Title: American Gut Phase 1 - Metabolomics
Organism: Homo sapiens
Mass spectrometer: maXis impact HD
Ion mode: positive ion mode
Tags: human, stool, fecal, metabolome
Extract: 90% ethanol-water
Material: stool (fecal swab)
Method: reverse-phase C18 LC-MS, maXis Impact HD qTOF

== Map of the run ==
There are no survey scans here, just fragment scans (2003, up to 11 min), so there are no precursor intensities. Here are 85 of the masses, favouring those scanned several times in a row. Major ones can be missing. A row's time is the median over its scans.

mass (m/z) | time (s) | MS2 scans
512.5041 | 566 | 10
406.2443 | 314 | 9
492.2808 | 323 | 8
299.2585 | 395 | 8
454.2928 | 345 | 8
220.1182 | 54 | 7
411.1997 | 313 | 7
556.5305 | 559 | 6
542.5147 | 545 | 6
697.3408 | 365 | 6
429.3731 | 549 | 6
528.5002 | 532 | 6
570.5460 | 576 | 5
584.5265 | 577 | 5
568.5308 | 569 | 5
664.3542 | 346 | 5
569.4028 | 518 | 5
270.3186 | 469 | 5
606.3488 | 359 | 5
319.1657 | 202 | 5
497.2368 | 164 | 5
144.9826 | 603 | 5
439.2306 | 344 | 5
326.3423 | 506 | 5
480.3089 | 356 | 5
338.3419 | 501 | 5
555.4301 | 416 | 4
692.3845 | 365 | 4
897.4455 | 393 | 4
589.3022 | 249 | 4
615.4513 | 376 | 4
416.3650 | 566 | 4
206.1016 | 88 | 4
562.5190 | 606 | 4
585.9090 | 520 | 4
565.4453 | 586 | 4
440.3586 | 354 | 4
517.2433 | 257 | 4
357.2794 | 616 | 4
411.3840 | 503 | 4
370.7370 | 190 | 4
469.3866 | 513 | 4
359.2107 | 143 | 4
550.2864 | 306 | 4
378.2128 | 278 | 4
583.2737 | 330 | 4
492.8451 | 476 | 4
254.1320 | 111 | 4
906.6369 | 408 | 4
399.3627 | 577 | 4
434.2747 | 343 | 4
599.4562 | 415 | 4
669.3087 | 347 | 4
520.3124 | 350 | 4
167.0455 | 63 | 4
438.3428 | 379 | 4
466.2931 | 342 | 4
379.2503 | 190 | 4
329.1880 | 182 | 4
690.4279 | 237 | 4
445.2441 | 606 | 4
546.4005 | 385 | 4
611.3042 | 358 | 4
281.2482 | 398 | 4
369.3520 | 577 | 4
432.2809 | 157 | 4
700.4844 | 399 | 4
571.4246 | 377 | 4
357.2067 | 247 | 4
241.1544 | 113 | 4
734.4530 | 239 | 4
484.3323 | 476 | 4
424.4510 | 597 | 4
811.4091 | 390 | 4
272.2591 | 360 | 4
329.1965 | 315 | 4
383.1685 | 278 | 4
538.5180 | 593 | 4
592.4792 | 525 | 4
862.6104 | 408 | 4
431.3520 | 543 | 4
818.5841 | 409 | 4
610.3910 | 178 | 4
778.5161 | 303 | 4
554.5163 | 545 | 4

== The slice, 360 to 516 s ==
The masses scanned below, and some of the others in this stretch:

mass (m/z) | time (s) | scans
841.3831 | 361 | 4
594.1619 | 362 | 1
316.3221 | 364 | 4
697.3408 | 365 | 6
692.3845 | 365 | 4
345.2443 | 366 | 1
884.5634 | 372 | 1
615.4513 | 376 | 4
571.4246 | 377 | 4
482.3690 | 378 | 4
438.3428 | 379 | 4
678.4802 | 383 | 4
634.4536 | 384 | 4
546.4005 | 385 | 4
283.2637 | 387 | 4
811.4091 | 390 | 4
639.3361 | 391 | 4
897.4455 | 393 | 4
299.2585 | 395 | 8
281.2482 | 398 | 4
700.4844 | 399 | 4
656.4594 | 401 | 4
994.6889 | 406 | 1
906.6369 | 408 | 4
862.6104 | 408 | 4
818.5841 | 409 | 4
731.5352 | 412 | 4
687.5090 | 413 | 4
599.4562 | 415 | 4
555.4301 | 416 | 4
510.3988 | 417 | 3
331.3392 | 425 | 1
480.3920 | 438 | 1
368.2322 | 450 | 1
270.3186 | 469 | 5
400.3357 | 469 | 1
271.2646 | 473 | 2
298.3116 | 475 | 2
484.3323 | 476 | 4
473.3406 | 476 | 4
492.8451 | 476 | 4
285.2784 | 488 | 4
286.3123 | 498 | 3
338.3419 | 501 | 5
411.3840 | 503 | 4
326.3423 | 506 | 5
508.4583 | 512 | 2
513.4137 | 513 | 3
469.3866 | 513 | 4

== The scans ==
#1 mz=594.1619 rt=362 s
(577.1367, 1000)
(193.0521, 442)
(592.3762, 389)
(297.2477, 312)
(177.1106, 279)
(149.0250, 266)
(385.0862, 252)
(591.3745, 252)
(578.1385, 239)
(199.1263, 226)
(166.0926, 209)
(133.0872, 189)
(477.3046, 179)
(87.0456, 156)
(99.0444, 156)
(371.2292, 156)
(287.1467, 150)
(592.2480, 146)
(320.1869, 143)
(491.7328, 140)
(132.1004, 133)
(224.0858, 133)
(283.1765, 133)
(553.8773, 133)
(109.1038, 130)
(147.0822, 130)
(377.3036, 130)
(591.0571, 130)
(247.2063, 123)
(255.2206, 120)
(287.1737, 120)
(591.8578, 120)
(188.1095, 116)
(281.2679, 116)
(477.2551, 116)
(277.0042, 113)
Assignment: Losses from the precursor: NH3 to 577.1367. Fragments with one fitting formula: 99.0444 C5H7O2+. No formula scored well. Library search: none.

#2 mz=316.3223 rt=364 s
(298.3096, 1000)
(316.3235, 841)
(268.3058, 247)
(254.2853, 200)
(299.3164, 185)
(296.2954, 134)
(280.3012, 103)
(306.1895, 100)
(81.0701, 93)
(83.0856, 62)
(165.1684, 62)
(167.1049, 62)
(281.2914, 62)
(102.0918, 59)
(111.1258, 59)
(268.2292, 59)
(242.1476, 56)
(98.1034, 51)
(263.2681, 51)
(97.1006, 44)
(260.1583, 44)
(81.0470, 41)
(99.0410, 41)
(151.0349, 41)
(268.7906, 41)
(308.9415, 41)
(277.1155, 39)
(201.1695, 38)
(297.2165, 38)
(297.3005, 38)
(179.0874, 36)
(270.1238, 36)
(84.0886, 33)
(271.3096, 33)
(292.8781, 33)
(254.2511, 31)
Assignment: Losses from the precursor: 2 H2O to 280.3012. Ranked ion formulas (unconfirmed): C19H42NO2+, score 0.79. If right, neutral C19H41NO2, [M+H]+. Under C19H42NO2+: peaks explained: 298.3096 C19H40NO+, 254.2853 C17H36N+, 102.0918 C5H12NO+, 97.1006 C7H13+, 83.0856 C6H11+, 81.0701 C6H9+. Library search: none.

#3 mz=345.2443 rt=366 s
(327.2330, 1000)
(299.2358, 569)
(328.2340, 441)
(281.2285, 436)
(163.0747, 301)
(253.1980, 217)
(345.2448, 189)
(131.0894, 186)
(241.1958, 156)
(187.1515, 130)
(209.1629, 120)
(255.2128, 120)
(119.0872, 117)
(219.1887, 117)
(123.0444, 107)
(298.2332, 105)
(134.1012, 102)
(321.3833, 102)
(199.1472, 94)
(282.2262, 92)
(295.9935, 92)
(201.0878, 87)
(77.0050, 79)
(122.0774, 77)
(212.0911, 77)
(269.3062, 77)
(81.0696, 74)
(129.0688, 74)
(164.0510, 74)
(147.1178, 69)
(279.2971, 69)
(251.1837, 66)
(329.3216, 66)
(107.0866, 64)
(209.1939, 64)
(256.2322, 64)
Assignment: Ion formula C22H33O3+; adduct and structure open. This scan alone may not settle the call.

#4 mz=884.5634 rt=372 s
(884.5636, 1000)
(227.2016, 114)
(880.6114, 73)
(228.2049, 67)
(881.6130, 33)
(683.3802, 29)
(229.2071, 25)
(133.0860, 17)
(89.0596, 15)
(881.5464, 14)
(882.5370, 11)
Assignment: Fragments with one fitting formula: 133.0860 C6H13O3+, 89.0596 C4H9O2+. No formula scored well. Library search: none.

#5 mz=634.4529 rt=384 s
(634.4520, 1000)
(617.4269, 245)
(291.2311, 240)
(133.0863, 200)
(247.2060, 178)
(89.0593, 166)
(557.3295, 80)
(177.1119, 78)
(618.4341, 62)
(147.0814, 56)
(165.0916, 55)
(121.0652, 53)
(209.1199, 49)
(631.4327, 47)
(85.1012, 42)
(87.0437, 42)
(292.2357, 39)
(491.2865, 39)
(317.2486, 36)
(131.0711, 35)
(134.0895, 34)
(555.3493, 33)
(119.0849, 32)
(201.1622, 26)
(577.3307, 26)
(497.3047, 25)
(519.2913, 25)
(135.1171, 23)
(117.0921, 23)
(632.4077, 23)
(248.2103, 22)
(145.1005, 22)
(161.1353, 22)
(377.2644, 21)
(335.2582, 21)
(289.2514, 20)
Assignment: Ion formula C33H64NO10+; adduct and structure open. (p = 1.00).
Fragment ions:
- m/z 634.4520 C33H64NO10+ (precursor)
- m/z 617.4269 C33H61O10+ (NH3 lost)
- m/z 491.2865 C24H43O10+
- m/z 335.2582 C21H35O3+
- m/z 317.2486 C21H33O2+
- m/z 291.2311 C19H31O2+
- m/z 289.2514 C20H33O+
- m/z 247.2060 C17H27O+
- m/z 209.1199 C15H15N+•
- m/z 201.1622 C15H21+
- m/z 177.1119 C8H17O4+
- m/z 165.0916 C10H13O2+
- m/z 145.1005 C11H13+
- m/z 135.1171 C10H15+
- m/z 133.0863 C6H13O3+
- m/z 121.0652 C8H9O+
- m/z 119.0849 C9H11+
- m/z 89.0593 C4H9O2+
- m/z 87.0437 C4H7O2+
- m/z 85.1012 C6H13+

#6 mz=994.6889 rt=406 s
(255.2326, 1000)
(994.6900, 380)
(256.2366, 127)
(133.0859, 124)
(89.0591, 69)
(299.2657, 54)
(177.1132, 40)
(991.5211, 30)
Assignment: [M+NH4]+ of C48H96O19; a weak lead is CCCCCCCCCCCCCC(=O)OCCOCCOCCOCCOCCOCCOCCOCCOCCOCCOCCOCCOCCOCCOCCOCCOCCO or something close to it. (p = 0.66).
Fragment ions:
- m/z 994.6900 C48H100NO19+ (precursor)
- m/z 255.2326 C16H31O2+
- m/z 133.0859 C6H13O3+
- m/z 89.0591 C4H9O2+

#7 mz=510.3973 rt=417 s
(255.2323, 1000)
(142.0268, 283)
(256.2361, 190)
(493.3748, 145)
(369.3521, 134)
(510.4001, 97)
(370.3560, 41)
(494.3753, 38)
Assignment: [M+NH4]+ of C26H52O8; a weak lead is CCCCCCCCCCCCCC(=O)OCCOCCOCCOCCOCCOCCO or something close to it. (p = 0.59). Likely class: Fatty Acyls.
Fragment ions:
- m/z 510.4001 C26H56NO8+ (precursor)
- m/z 493.3748 C26H53O8+ (NH3 lost)
- m/z 255.2323 C16H31O2+

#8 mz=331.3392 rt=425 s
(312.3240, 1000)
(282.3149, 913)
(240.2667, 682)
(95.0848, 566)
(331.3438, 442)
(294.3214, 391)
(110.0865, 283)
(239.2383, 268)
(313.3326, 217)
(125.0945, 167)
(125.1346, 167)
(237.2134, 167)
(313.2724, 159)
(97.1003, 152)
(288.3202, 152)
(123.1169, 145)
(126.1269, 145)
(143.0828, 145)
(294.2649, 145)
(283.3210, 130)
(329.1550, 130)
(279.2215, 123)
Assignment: Fragments with one fitting formula: 126.1269 C8H16N+, 123.1169 C9H15+, 97.1003 C7H13+, 95.0848 C7H11+. No formula scored well. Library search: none.

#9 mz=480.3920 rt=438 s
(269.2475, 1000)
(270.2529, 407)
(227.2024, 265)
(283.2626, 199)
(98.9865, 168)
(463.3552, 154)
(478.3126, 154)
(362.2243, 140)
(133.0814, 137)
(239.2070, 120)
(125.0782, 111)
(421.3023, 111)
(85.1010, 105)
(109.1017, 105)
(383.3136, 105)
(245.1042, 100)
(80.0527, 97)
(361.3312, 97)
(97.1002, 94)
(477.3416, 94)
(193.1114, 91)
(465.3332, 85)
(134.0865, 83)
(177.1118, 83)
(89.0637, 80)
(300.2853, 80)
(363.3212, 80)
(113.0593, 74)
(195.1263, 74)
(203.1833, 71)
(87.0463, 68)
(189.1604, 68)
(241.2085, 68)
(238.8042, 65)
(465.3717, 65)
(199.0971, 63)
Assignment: Fragments with one fitting formula: 109.1017 C8H13+, 97.1002 C7H13+, 85.1010 C6H13+. No formula scored well. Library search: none.

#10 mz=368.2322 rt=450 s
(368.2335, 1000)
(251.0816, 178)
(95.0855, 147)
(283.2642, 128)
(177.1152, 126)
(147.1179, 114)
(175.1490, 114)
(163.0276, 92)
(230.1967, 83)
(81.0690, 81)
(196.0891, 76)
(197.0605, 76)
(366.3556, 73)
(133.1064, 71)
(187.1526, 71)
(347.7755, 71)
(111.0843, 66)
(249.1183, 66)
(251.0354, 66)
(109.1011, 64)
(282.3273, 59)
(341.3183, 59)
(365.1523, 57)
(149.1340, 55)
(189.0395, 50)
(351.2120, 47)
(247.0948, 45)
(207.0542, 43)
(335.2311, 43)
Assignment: Fragments with one fitting formula: 109.1011 C8H13+, 95.0855 C7H11+, 81.0690 C6H9+. No formula scored well. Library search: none.

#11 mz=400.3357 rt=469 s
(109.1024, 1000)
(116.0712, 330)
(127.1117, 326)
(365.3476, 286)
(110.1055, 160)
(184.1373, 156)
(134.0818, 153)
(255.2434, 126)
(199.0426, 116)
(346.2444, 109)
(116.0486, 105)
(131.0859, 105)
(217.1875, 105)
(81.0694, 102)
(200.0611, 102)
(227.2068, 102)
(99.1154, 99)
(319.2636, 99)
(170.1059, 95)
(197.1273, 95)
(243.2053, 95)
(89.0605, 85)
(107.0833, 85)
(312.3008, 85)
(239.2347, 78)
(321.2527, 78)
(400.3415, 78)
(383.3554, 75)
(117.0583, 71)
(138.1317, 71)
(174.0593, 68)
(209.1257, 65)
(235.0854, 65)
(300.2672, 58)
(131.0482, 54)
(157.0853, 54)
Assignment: Fragments with one fitting formula: 134.0818 C5H12NO3+, 131.0859 C10H11+, 127.1117 C8H15O+, 116.0712 C5H10NO2+, 116.0486 C8H6N+, 89.0605 C4H9O2+, 81.0694 C6H9+. No formula scored well. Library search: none.

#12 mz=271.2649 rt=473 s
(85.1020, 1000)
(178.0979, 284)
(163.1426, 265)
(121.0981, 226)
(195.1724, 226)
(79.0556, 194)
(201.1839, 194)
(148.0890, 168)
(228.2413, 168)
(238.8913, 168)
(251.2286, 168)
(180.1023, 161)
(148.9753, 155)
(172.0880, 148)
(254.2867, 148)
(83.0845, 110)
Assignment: Best ion formula, uncertain: C17H35O2+. This scan alone may not settle the call.

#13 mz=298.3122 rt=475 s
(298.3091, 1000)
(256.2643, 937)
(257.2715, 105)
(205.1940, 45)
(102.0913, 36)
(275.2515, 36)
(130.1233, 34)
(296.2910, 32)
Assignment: Likely formula C19H39NO ([M+H]+, ion C19H40NO+). (p = 0.97).
Fragment ions:
- m/z 298.3091 C19H40NO+ (precursor)
- m/z 256.2643 C16H34NO+ (C3H6 lost)

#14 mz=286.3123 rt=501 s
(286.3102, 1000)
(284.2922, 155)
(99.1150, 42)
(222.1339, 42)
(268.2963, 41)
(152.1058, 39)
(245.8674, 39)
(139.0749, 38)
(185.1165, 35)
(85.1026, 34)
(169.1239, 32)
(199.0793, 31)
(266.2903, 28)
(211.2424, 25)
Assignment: Best ion formula, uncertain: C18H40NO+. This scan alone may not settle the call.

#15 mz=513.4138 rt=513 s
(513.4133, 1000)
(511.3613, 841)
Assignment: Best ion formula, uncertain: C28H58NaO6+. Another ion of the same compound would help confirm this.

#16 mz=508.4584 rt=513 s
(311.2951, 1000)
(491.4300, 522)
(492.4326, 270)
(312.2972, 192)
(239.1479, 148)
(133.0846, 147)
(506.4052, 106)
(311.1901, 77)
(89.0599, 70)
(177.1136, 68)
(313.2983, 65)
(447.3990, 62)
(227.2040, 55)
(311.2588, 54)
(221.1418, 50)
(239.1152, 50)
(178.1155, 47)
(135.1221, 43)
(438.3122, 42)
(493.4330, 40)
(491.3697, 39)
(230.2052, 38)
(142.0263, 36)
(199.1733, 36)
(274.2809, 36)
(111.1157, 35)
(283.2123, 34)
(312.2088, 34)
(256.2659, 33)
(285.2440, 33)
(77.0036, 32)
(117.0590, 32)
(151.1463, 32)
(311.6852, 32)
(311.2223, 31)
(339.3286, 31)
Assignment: Likely formula C28H58O6 ([M+NH4]+, ion C28H62NO6+). Much of the strong signal is not assigned to this ion.

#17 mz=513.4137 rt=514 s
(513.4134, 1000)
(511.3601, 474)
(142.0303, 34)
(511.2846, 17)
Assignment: Elutes with scan 16, and together they fit one molecule, C28H58O6, as [M+NH4]+ there and [M+Na]+ here. The ion is then C28H58NaO6+.

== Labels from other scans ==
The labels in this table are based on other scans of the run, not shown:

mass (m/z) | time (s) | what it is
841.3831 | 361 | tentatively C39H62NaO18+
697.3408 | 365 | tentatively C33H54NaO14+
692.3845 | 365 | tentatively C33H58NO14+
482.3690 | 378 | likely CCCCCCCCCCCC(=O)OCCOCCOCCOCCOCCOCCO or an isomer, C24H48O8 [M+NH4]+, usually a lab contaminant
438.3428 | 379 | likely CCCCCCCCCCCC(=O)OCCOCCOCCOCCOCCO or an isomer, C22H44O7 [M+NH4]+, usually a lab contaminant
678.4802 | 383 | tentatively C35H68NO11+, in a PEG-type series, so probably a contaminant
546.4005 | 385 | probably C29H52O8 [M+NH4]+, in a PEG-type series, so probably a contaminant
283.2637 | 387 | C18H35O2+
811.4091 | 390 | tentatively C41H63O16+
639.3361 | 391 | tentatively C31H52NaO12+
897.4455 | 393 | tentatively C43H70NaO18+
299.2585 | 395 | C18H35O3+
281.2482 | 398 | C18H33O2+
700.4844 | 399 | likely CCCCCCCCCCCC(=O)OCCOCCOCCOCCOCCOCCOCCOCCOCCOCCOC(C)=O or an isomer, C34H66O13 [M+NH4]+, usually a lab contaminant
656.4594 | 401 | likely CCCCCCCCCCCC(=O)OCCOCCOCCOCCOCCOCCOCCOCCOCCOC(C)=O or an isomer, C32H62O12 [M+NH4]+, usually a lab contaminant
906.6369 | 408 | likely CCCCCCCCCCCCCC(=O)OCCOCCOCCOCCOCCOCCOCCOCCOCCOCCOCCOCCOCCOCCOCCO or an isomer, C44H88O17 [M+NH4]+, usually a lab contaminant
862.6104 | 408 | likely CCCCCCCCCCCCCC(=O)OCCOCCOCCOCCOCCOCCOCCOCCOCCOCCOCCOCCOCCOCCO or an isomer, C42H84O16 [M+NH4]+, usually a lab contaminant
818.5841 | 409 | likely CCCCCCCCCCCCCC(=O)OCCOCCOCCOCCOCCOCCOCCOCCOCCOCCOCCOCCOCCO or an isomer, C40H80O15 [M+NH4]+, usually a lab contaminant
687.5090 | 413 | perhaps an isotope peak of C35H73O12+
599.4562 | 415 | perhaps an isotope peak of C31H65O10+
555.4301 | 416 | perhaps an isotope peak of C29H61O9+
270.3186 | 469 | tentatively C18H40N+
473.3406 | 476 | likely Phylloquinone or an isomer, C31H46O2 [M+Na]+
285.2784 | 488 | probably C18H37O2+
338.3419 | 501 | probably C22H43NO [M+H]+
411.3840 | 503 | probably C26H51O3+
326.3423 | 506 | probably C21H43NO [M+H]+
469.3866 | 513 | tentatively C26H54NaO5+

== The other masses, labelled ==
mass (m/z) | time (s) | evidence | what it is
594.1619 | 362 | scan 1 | unknown
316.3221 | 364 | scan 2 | unknown
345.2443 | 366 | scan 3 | probably C22H33O3+
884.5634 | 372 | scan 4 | unknown
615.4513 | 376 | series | probably a PEG-type polymer or detergent, one of a series with steps of C2H4O
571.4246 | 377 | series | probably a PEG-type polymer or detergent, one of a series with steps of C2H4O
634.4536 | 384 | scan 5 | C33H64NO10+, in a PEG-type series, so probably a contaminant
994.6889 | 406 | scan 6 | tentatively CCCCCCCCCCCCCC(=O)OCCOCCOCCOCCOCCOCCOCCOCCOCCOCCOCCOCCOCCOCCOCCOCCOCCO or an isomer, C48H96O19 [M+NH4]+, usually a lab contaminant
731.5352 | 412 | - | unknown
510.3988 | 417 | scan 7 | tentatively CCCCCCCCCCCCCC(=O)OCCOCCOCCOCCOCCOCCO or an isomer, C26H52O8 [M+NH4]+, usually a lab contaminant
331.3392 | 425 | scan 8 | unknown
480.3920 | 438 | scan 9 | unknown
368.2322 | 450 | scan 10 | unknown
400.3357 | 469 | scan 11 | unknown
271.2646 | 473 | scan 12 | tentatively C17H35O2+
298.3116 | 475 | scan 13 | probably C19H39NO [M+H]+
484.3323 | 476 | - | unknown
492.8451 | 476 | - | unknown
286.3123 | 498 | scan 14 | tentatively C18H40NO+
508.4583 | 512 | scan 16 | probably C28H58O6 [M+NH4]+ (the spectrum may be mixed)
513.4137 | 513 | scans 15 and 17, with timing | probably [M+Na]+ of the molecule that gives 508.4583 (C28H58O6)

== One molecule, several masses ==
- At 512 s, 2 masses probably come from one molecule, C28H58O6: 508.4583 [M+NH4]+ and 513.4137 [M+Na]+.